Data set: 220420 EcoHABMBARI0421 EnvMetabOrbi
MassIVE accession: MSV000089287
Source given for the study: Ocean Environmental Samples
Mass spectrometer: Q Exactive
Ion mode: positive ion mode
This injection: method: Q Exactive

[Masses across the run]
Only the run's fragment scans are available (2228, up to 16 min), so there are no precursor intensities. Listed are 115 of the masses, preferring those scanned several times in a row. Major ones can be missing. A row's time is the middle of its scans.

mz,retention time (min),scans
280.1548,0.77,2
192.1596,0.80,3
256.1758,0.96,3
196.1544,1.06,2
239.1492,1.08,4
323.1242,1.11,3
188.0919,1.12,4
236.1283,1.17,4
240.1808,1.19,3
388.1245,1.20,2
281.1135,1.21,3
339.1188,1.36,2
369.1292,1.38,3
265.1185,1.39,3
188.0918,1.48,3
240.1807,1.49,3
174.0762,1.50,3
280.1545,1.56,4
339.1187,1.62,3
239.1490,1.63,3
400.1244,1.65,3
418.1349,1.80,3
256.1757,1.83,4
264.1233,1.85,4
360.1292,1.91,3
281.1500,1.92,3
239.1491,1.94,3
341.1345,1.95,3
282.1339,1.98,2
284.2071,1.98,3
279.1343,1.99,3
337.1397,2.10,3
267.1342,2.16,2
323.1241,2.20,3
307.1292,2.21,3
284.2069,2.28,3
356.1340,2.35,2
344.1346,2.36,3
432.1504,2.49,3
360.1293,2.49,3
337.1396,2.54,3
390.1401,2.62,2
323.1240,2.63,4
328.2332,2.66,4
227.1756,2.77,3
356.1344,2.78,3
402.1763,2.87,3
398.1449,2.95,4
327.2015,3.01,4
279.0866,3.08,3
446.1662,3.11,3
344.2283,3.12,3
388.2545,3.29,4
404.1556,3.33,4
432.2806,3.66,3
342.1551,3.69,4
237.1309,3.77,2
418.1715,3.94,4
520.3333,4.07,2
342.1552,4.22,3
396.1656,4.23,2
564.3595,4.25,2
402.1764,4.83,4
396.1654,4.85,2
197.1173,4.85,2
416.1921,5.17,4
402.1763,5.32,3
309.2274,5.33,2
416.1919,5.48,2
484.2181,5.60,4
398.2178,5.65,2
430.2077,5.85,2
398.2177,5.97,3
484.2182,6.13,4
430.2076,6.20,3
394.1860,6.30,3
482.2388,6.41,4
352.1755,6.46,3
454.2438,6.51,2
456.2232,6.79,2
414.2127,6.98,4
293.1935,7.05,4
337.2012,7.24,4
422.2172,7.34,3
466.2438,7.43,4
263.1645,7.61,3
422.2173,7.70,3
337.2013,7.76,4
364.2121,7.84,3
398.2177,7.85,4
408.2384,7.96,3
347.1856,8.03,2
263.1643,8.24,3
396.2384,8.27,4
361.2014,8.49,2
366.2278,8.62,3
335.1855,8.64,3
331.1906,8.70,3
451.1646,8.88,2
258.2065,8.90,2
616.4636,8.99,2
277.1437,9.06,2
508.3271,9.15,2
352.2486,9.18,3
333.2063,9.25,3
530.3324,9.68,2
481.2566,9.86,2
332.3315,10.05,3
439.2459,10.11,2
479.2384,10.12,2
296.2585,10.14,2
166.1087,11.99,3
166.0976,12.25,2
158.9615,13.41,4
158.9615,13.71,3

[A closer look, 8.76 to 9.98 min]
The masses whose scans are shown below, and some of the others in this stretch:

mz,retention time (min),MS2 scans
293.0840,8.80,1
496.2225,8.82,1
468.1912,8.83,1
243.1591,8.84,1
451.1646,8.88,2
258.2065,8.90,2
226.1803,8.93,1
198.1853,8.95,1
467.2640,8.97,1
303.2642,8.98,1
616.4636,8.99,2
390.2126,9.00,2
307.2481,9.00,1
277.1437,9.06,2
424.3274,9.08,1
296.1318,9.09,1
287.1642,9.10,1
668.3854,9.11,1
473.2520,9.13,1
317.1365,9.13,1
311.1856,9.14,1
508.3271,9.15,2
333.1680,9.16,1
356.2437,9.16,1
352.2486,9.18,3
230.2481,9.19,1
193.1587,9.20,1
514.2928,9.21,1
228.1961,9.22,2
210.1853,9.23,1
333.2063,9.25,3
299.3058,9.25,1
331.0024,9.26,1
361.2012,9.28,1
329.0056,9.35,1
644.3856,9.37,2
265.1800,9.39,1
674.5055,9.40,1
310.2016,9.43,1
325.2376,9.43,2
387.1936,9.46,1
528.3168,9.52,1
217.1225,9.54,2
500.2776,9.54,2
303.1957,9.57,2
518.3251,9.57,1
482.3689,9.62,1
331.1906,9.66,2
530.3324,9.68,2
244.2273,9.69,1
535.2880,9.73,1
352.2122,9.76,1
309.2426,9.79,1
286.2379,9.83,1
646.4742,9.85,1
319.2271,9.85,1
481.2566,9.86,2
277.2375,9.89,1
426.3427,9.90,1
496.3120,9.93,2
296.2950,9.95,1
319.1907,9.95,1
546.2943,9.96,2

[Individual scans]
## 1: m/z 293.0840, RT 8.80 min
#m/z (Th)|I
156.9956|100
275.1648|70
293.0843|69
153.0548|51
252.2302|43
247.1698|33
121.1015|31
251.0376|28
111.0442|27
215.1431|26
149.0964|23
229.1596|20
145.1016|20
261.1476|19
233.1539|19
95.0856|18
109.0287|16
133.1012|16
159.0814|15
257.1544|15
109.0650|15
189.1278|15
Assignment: Likely 4-((4-Isopropoxyphenyl)sulfonyl)phenol, CC(C)Oc1ccc(S(=O)(=O)c2ccc(O)cc2)cc1 or a close isomer (C15H16O4S, [M+H]+).
Possible structures for C15H16O4S [M+H]+ (probability): 0.35 4-((4-Isopropoxyphenyl)sulfonyl)phenol, CC(C)Oc1ccc(S(=O)(=O)c2ccc(O)cc2)cc1 | 0.65 other
Annotated peaks: m/z 95.0856 C7H11+ | m/z 109.0287 C6H5O2+ | m/z 109.0650 C7H9O+ | m/z 111.0442 C6H7O2+ | m/z 121.1015 C9H13+ | m/z 133.1012 C10H13+ | m/z 145.1016 C11H13+ | m/z 149.0964 C10H13O+ | m/z 153.0548 C8H9O3+ | m/z 156.9956 C6H5O3S+ | m/z 159.0814 C11H11O+ | m/z 189.1278 C13H17O+ | m/z 251.0376 C12H11O4S+ (C3H6 lost) | m/z 293.0843 C15H17O4S+ (precursor)

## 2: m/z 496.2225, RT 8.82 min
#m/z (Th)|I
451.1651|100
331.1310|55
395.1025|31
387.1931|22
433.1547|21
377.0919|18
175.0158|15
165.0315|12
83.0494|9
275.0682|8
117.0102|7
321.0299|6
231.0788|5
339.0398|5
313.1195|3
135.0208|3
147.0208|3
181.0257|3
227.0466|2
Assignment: Tentative composition C21H40NO8P2+.
Annotated peaks: m/z 83.0494 C5H7O+ | m/z 165.0315 C5H10O4P+ | m/z 175.0158 C6H8O4P+ | m/z 231.0788 C10H16O4P+ | m/z 339.0398 C11H17O8P2+ | m/z 395.1025 C15H25O8P2+ | m/z 433.1547 C19H31O7P2+ | m/z 451.1651 C19H33O8P2+ (C2H7N lost)

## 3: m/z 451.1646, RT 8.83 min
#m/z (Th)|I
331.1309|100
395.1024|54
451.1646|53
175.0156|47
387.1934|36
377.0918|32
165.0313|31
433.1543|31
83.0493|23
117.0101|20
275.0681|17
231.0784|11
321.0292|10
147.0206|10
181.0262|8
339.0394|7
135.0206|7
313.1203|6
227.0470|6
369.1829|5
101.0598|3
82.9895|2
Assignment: Precursor loses H2O to 433.1543, C4H8 to 395.1024. Formula candidates: C19H33O8P2+ 0.82; C24H29NaO5P+ 0.10. If right, neutral C19H32O8P2, [M+H]+. Under C19H33O8P2+: fragments: 433.1543 C19H31O7P2+, 395.1024 C15H25O8P2+, 377.0918 C15H23O7P2+, 369.1829 C19H30O5P+, 339.0394 C11H17O8P2+, 321.0292 C11H15O7P2+, 313.1203 C15H22O5P+, 231.0784 C10H16O4P+, 227.0470 C10H12O4P+, 181.0262 C5H10O5P+, 175.0156 C6H8O4P+, 165.0313 C5H10O4P+, 147.0206 C5H8O3P+, 135.0206 C4H8O3P+, 83.0493 C5H7O+. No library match.

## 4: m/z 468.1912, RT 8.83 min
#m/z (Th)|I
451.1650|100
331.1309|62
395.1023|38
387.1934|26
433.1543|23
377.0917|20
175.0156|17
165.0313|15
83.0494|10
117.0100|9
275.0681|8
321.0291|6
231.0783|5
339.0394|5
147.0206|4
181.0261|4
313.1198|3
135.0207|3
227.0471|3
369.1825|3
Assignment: Precursor loses NH3 to 451.1650, H2O + NH3 to 433.1543. Fragments with one fitting formula: 83.0494 C5H7O+. Formula: undetermined. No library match.

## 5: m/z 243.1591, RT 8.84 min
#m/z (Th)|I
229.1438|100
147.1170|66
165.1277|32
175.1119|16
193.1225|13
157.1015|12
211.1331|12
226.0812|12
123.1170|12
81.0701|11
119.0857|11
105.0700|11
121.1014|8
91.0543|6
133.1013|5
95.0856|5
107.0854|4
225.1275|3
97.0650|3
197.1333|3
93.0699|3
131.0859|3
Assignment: Tentatively the lipid FA 12:2;O2 methyl ester (C13H22O4, [M+H]+).
Annotated peaks: m/z 81.0701 C6H9+ | m/z 91.0543 C7H7+ | m/z 95.0856 C7H11+ | m/z 105.0700 C8H9+ | m/z 119.0857 C9H11+ | m/z 121.1014 C9H13+ | m/z 123.1170 C9H15+ | m/z 133.1013 C10H13+ | m/z 147.1170 C11H15+ | m/z 157.1015 C12H13+ | m/z 165.1277 C11H17O+ (C2H6O3 lost) | m/z 175.1119 C12H15O+ | m/z 193.1225 C12H17O2+ | m/z 211.1331 C12H19O3+ (CH4O lost) | m/z 229.1438 C12H21O4+ (CH2 lost)

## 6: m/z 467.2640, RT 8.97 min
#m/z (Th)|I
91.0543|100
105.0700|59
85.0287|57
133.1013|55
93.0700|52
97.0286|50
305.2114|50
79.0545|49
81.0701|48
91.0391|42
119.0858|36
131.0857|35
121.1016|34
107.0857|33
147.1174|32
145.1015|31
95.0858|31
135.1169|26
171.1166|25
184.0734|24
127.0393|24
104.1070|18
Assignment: Likely the lipid MGMG 16:4 (C25H40O9, [M+H-H2O]+).
Annotated peaks: m/z 79.0545 C6H7+ | m/z 81.0701 C6H9+ | m/z 85.0287 C4H5O2+ | m/z 91.0391 C3H7O3+ | m/z 91.0543 C7H7+ | m/z 93.0700 C7H9+ | m/z 95.0858 C7H11+ | m/z 97.0286 C5H5O2+ | m/z 105.0700 C8H9+ | m/z 107.0857 C8H11+ | m/z 119.0858 C9H11+ | m/z 121.1016 C9H13+ | m/z 127.0393 C6H7O3+ | m/z 131.0857 C10H11+ | m/z 133.1013 C10H13+ | m/z 135.1169 C10H15+ | m/z 145.1015 C11H13+ | m/z 147.1174 C11H15+ | m/z 171.1166 C13H15+ | m/z 305.2114 C19H29O3+

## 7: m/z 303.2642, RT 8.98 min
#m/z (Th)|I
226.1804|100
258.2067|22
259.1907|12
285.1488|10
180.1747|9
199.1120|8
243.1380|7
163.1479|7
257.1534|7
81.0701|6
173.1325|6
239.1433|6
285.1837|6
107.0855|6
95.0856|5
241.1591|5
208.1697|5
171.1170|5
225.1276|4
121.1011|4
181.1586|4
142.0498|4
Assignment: Tentative composition C16H35N2O3+.
Annotated peaks: m/z 81.0701 C6H9+ | m/z 95.0856 C7H11+ | m/z 107.0855 C8H11+ | m/z 121.1011 C9H13+ | m/z 163.1479 C12H19+ | m/z 208.1697 C13H22NO+ | m/z 226.1804 C13H24NO2+ | m/z 258.2067 C14H28NO3+ (C2H7N lost)

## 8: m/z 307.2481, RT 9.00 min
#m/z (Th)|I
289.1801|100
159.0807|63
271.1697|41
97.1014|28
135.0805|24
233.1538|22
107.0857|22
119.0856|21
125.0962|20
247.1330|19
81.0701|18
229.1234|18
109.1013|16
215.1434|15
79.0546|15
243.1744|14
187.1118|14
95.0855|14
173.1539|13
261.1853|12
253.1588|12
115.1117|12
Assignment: Composition C16H35O5+; not identified further. A better scan would help confirm this.

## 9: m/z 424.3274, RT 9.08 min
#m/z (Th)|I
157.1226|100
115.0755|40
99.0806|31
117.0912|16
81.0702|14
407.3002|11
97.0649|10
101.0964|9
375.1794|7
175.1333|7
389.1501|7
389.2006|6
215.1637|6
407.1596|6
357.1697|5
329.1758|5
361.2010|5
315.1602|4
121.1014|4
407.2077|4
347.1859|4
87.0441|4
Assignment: Tentatively C=CCOCC(C)OCC(C)OCC(C)OCC(C)OCC(C)OCC(C)O (C21H42O7, [M+NH4]+). Likely class: Organooxygen compounds.
Possible structures for C21H42O7 [M+NH4]+ (probability): 0.59 C=CCOCC(C)OCC(C)OCC(C)OCC(C)OCC(C)OCC(C)O | 0.41 other
Annotated peaks: m/z 81.0702 C6H9+ | m/z 97.0649 C6H9O+ | m/z 99.0806 C6H11O+ | m/z 101.0964 C6H13O+ | m/z 115.0755 C6H11O2+ | m/z 117.0912 C6H13O2+ | m/z 121.1014 C9H13+ | m/z 157.1226 C9H17O2+ | m/z 175.1333 C9H19O3+ | m/z 215.1637 C12H23O3+ | m/z 407.3002 C21H43O7+ (NH3 lost)

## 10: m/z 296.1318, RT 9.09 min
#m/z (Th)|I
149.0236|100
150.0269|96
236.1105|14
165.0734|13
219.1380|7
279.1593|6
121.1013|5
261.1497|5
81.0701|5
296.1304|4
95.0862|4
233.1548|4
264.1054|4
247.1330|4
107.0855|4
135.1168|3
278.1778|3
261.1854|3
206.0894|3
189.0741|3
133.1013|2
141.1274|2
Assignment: Likely formula C15H21NO3S ([M+H]+, ion C15H22NO3S+).
Annotated peaks: m/z 81.0701 C6H9+ | m/z 95.0862 C7H11+ | m/z 121.1013 C9H13+ | m/z 149.0236 C8H5O3+ | m/z 165.0734 C10H13S+ | m/z 219.1380 C14H19O2+ (CH3NOS lost) | m/z 233.1548 C15H21O2+ (HNOS lost) | m/z 236.1105 C13H18NOS+ (C2H4O2 lost) | m/z 296.1304 C15H22NO3S+ (precursor)

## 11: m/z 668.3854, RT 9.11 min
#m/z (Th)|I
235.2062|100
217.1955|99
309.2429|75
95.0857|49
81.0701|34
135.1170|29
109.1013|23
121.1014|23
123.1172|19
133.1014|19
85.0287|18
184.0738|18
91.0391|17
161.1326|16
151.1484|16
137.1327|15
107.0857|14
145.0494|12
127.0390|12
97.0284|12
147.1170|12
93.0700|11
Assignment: Tentative composition C31H58NO14+.
Annotated peaks: m/z 81.0701 C6H9+ | m/z 85.0287 C4H5O2+ | m/z 91.0391 C3H7O3+ | m/z 93.0700 C7H9+ | m/z 95.0857 C7H11+ | m/z 97.0284 C5H5O2+ | m/z 107.0857 C8H11+ | m/z 109.1013 C8H13+ | m/z 121.1014 C9H13+ | m/z 123.1172 C9H15+ | m/z 127.0390 C6H7O3+ | m/z 133.1014 C10H13+ | m/z 135.1170 C10H15+ | m/z 137.1327 C10H17+ | m/z 145.0494 C6H9O4+ | m/z 147.1170 C11H15+ | m/z 151.1484 C11H19+ | m/z 161.1326 C12H17+ | m/z 217.1955 C16H25+ | m/z 235.2062 C16H27O+ | m/z 309.2429 C19H33O3+

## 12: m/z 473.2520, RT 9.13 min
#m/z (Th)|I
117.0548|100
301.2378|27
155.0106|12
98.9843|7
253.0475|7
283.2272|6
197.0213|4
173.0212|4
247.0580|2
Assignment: Tentatively the lipid LPG 14:0;O (C20H41O10P, [M+H]+).
Annotated peaks: m/z 98.9843 H4O4P+ | m/z 117.0548 C5H9O3+ | m/z 155.0106 C3H8O5P+ | m/z 173.0212 C3H10O6P+ | m/z 197.0213 C5H10O6P+ | m/z 253.0475 C8H14O7P+ | m/z 283.2272 C17H31O3+ | m/z 301.2378 C17H33O4+

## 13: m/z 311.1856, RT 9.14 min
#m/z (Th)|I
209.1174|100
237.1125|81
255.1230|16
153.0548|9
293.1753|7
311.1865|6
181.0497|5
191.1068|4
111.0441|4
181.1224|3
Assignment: Tentative composition C17H27O5+.
Annotated peaks: m/z 153.0548 C8H9O3+ | m/z 181.0497 C9H9O4+ | m/z 191.1068 C12H15O2+ | m/z 209.1174 C12H17O3+ | m/z 237.1125 C13H17O4+ (C4H10O lost) | m/z 255.1230 C13H19O5+ (C4H8 lost) | m/z 293.1753 C17H25O4+ (H2O lost) | m/z 311.1865 C17H27O5+ (precursor)

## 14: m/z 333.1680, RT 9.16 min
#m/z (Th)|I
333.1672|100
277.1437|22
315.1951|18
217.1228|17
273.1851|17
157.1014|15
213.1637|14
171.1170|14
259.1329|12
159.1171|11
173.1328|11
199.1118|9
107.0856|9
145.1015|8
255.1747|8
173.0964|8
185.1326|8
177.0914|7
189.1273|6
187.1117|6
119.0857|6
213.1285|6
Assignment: Likely formula C17H26O5 ([M+Na]+, ion C17H26NaO5+). Another ion of the same compound would help confirm this.
Annotated peaks: m/z 107.0856 C8H11+ | m/z 119.0857 C9H11+ | m/z 145.1015 C11H13+ | m/z 157.1014 C12H13+ | m/z 159.1171 C12H15+ | m/z 171.1170 C13H15+ | m/z 173.0964 C12H13O+ | m/z 173.1328 C13H17+ | m/z 177.0914 C11H13O2+ | m/z 185.1326 C14H17+ | m/z 187.1117 C13H15O+ | m/z 189.1273 C13H17O+ | m/z 199.1118 C14H15O+ | m/z 213.1285 C15H17O+ | m/z 213.1637 C16H21+ | m/z 217.1228 C14H17O2+ | m/z 259.1329 C16H19O3+ | m/z 277.1437 C16H21O4+ | m/z 333.1672 C17H26NaO5+ (precursor)

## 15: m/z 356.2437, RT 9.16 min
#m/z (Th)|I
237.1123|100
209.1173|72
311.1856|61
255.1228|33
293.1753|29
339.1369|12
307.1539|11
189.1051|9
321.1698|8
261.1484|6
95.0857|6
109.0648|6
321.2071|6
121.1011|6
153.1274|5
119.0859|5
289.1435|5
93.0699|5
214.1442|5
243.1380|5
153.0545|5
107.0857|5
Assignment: Tentative composition C19H34NO5+.
Annotated peaks: m/z 93.0699 C7H9+ | m/z 95.0857 C7H11+ | m/z 107.0857 C8H11+ | m/z 109.0648 C7H9O+ | m/z 119.0859 C9H11+ | m/z 121.1011 C9H13+ | m/z 153.0545 C8H9O3+ | m/z 153.1274 C10H17O+ | m/z 209.1173 C12H17O3+ | m/z 214.1442 C11H20NO3+ | m/z 243.1380 C16H19O2+ | m/z 255.1228 C13H19O5+ | m/z 261.1484 C16H21O3+ | m/z 293.1753 C17H25O4+ | m/z 311.1856 C17H27O5+ (C2H7N lost) | m/z 321.2071 C19H29O4+ (H2O + NH3 lost)

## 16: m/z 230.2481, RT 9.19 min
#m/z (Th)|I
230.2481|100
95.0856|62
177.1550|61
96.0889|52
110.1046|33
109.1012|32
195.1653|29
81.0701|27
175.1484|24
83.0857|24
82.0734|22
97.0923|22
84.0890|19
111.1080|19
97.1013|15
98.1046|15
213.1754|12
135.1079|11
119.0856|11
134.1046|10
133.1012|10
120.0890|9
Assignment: Composition C14H32NO+; not identified further. Some main peaks are unassigned, so the spectrum may be mixed.

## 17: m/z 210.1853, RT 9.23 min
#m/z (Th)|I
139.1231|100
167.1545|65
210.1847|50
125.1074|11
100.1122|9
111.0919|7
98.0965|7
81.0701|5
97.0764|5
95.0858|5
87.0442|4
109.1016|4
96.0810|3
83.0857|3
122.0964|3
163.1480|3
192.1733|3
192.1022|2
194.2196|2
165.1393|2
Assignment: Tentative composition C13H24NO+. Some main peaks are unassigned, so the spectrum may be mixed.

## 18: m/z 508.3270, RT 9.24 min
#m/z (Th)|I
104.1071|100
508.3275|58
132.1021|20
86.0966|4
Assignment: Likely CCC=CCC=CCC=CCC=CCC=CCC(=O)OCC(O)COC(OCC[N+](C)(C)C)C(=O)[O-] or a close isomer (C28H45NO7, [M+H]+).
Annotated peaks: m/z 104.1071 C5H14NO+ | m/z 132.1021 C6H14NO2+ | m/z 508.3275 C28H46NO7+ (precursor)

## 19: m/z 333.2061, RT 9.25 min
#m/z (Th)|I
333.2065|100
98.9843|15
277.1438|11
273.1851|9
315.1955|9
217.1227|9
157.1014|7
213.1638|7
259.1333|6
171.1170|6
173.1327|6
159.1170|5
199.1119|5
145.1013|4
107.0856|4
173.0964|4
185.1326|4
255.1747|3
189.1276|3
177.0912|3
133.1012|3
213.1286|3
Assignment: Likely formula C20H28O4 ([M+H]+, ion C20H29O4+).
Possible structures for C20H28O4 [M+H]+ (probability): 0.04 C=C1CC2(C)C(C(C)=CC)OC3CC(=O)C(C)(C(=O)OC)C1C32C | 0.04 CC(C)=CC1OC(C)(CC(=O)O)C2=C1C(C)C1CCC(C)C1C2=O | 0.04 C=CC1(C)CC(=O)C2=C(CCC3C(C)(C)OC(=O)CCC23C)C1O | 0.88 other
Annotated peaks: m/z 107.0856 C8H11+ | m/z 133.1012 C10H13+ | m/z 145.1013 C11H13+ | m/z 157.1014 C12H13+ | m/z 159.1170 C12H15+ | m/z 171.1170 C13H15+ | m/z 173.0964 C12H13O+ | m/z 173.1327 C13H17+ | m/z 177.0912 C11H13O2+ | m/z 185.1326 C14H17+ | m/z 189.1276 C13H17O+ | m/z 199.1119 C14H15O+ | m/z 213.1286 C15H17O+ | m/z 213.1638 C16H21+ | m/z 217.1227 C14H17O2+ | m/z 255.1747 C18H23O+ (C2H6O3 lost) | m/z 259.1333 C16H19O3+ (C4H10O lost) | m/z 273.1851 C18H25O2+ (C2H4O2 lost) | m/z 277.1438 C16H21O4+ (C4H8 lost) | m/z 315.1955 C20H27O3+ (H2O lost) | m/z 333.2065 C20H29O4+ (precursor)

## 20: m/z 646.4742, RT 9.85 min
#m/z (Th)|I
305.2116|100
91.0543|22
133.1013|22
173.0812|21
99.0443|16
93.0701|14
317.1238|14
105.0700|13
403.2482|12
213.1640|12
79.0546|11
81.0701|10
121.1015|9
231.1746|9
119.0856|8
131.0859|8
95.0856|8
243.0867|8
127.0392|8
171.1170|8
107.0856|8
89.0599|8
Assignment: Likely formula C31H64O12 ([M+NH4]+, ion C31H68NO12+). Likely class: Organooxygen compounds. A better scan would help confirm this.
Possible structures for C31H64O12 [M+NH4]+ (probability): 0.24 CCCCCCCCCOCCOCCOCCOCCOCCOCCOCCOCCOCCOCCOCCO | 0.76 other
Annotated peaks: m/z 79.0546 C6H7+ | m/z 81.0701 C6H9+ | m/z 89.0599 C4H9O2+ | m/z 91.0543 C7H7+ | m/z 93.0701 C7H9+ | m/z 95.0856 C7H11+ | m/z 99.0443 C5H7O2+ | m/z 105.0700 C8H9+ | m/z 107.0856 C8H11+ | m/z 119.0856 C9H11+ | m/z 121.1015 C9H13+ | m/z 127.0392 C6H7O3+ | m/z 131.0859 C10H11+ | m/z 133.1013 C10H13+ | m/z 171.1170 C13H15+ | m/z 173.0812 C8H13O4+ | m/z 213.1640 C16H21+ | m/z 231.1746 C16H23O+ | m/z 243.0867 C11H15O6+ | m/z 305.2116 C19H29O3+ | m/z 317.1238 C14H21O8+

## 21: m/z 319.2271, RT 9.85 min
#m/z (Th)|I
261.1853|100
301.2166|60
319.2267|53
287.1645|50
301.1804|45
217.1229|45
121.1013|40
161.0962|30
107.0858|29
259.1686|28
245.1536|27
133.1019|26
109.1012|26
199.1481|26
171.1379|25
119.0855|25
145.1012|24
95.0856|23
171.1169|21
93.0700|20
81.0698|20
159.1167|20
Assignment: Likely formula C20H30O3 ([M+H]+, ion C20H31O3+).
Possible structures for C20H30O3 [M+H]+ (probability): 0.16 Steviol, C=C1CC23CCC4C(C)(C(=O)O)CCCC4(C)C2CCC1(O)C3 | 0.84 other
Annotated peaks: m/z 81.0698 C6H9+ | m/z 93.0700 C7H9+ | m/z 95.0856 C7H11+ | m/z 107.0858 C8H11+ | m/z 109.1012 C8H13+ | m/z 119.0855 C9H11+ | m/z 121.1013 C9H13+ | m/z 133.1019 C10H13+ | m/z 145.1012 C11H13+ | m/z 159.1167 C12H15+ | m/z 161.0962 C11H13O+ | m/z 171.1169 C13H15+ | m/z 171.1379 C10H19O2+ | m/z 199.1481 C15H19+ | m/z 217.1229 C14H17O2+ | m/z 245.1536 C16H21O2+ (C4H10O lost) | m/z 259.1686 C17H23O2+ (C3H8O lost) | m/z 261.1853 C17H25O2+ (C3H6O lost) | m/z 301.2166 C20H29O2+ (H2O lost) | m/z 319.2267 C20H31O3+ (precursor)

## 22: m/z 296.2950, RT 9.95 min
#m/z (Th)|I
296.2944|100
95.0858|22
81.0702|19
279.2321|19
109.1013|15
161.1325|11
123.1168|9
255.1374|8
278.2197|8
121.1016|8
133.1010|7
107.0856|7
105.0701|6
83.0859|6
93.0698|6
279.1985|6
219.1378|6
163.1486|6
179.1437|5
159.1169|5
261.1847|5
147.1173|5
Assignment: Tentative composition C19H38NO+.
Annotated peaks: m/z 81.0702 C6H9+ | m/z 83.0859 C6H11+ | m/z 93.0698 C7H9+ | m/z 95.0858 C7H11+ | m/z 105.0701 C8H9+ | m/z 107.0856 C8H11+ | m/z 109.1013 C8H13+ | m/z 121.1016 C9H13+ | m/z 123.1168 C9H15+ | m/z 133.1010 C10H13+ | m/z 147.1173 C11H15+ | m/z 161.1325 C12H17+ | m/z 296.2944 C19H38NO+ (precursor)

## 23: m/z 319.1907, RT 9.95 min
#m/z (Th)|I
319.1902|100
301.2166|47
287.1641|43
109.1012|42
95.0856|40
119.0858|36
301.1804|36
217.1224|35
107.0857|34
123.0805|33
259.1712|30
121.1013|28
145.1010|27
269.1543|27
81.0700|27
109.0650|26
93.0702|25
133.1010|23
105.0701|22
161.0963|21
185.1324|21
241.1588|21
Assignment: Composition C19H27O4+; not identified further.
Annotated peaks: m/z 81.0700 C6H9+ | m/z 93.0702 C7H9+ | m/z 95.0856 C7H11+ | m/z 105.0701 C8H9+ | m/z 107.0857 C8H11+ | m/z 109.0650 C7H9O+ | m/z 109.1012 C8H13+ | m/z 119.0858 C9H11+ | m/z 121.1013 C9H13+ | m/z 123.0805 C8H11O+ | m/z 133.1010 C10H13+ | m/z 145.1010 C11H13+ | m/z 161.0963 C11H13O+ | m/z 185.1324 C14H17+ | m/z 217.1224 C14H17O2+ | m/z 241.1588 C17H21O+ (C2H6O3 lost) | m/z 269.1543 C18H21O2+ | m/z 287.1641 C18H23O3+ (CH4O lost) | m/z 301.1804 C19H25O3+ (H2O lost) | m/z 319.1902 C19H27O4+ (precursor)

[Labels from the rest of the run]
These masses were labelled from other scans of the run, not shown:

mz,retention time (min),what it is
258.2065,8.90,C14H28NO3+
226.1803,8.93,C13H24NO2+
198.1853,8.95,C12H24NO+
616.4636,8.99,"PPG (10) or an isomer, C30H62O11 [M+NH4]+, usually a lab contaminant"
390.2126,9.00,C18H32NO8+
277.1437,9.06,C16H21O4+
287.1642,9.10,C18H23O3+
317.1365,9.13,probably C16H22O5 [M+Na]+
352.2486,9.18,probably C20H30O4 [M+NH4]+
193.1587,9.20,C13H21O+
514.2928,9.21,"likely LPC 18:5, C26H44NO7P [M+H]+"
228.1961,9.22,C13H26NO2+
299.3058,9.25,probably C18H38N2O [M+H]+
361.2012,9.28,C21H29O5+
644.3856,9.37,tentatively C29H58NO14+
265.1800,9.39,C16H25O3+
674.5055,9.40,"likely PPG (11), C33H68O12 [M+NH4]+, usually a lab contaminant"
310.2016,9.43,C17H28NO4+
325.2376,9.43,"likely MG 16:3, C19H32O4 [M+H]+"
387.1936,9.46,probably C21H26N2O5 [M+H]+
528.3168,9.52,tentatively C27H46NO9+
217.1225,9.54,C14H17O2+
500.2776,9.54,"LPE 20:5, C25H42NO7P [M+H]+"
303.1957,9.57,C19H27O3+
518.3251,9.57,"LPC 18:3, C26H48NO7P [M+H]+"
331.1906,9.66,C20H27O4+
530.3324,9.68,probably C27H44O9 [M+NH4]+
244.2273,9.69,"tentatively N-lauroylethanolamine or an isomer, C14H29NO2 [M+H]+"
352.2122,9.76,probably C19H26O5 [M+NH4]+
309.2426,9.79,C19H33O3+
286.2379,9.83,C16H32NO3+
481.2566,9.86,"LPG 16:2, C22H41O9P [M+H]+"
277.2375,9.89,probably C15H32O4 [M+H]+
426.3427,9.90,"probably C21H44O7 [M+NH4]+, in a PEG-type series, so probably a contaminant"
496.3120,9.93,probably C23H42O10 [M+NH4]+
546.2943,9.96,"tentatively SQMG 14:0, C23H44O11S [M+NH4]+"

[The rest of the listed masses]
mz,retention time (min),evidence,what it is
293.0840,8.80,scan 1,"likely 4-((4-Isopropoxyphenyl)sulfonyl)phenol or an isomer, C15H16O4S [M+H]+, usually a lab contaminant"
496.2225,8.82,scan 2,tentatively C21H40NO8P2+
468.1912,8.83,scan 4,unknown
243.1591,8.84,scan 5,"tentatively FA 12:2;O2 methyl ester, C13H22O4 [M+H]+"
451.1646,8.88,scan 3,unknown
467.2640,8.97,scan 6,"likely MGMG 16:4, C25H40O9 [M+H-H2O]+"
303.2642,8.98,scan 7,tentatively C16H35N2O3+
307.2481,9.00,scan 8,probably C16H35O5+
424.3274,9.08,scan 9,"tentatively C=CCOCC(C)OCC(C)OCC(C)OCC(C)OCC(C)OCC(C)O, C21H42O7 [M+NH4]+, usually a lab contaminant"
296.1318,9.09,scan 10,probably C15H21NO3S [M+H]+
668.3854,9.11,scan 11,tentatively C31H58NO14+
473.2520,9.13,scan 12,"tentatively LPG 14:0;O, C20H41O10P [M+H]+"
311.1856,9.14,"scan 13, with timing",probably [M+H]+ of the molecule that gives 333.1680 (C17H26O5)
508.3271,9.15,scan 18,"likely CCC=CCC=CCC=CCC=CCC=CCC(=O)OCC(O)COC(OCC[N+](C)(C)C)C(=O)[O-] or an isomer, C28H45NO7 [M+H]+"
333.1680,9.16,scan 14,probably C17H26O5 [M+Na]+
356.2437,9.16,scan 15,tentatively C19H34NO5+
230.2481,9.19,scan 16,probably C14H32NO+ (the spectrum may be mixed)
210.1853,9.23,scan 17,tentatively C13H24NO+ (the spectrum may be mixed)
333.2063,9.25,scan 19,probably C20H28O4 [M+H]+
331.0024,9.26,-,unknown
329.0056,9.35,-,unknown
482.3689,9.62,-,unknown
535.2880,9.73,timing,probably [M+Na]+ of the molecule that gives 530.3324 (C27H44O9)
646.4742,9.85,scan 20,probably C31H64O12 [M+NH4]+
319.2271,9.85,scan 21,probably C20H30O3 [M+H]+
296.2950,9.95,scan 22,tentatively C19H38NO+
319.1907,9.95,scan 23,C19H27O4+

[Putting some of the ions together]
- At 9.16 min, 2 masses probably come from one molecule, C17H26O5: 333.1680 [M+Na]+ and 311.1856 [M+H]+.
- At 9.68 min, 2 masses probably come from one molecule, C27H44O9: 530.3324 [M+NH4]+ and 535.2880 [M+Na]+.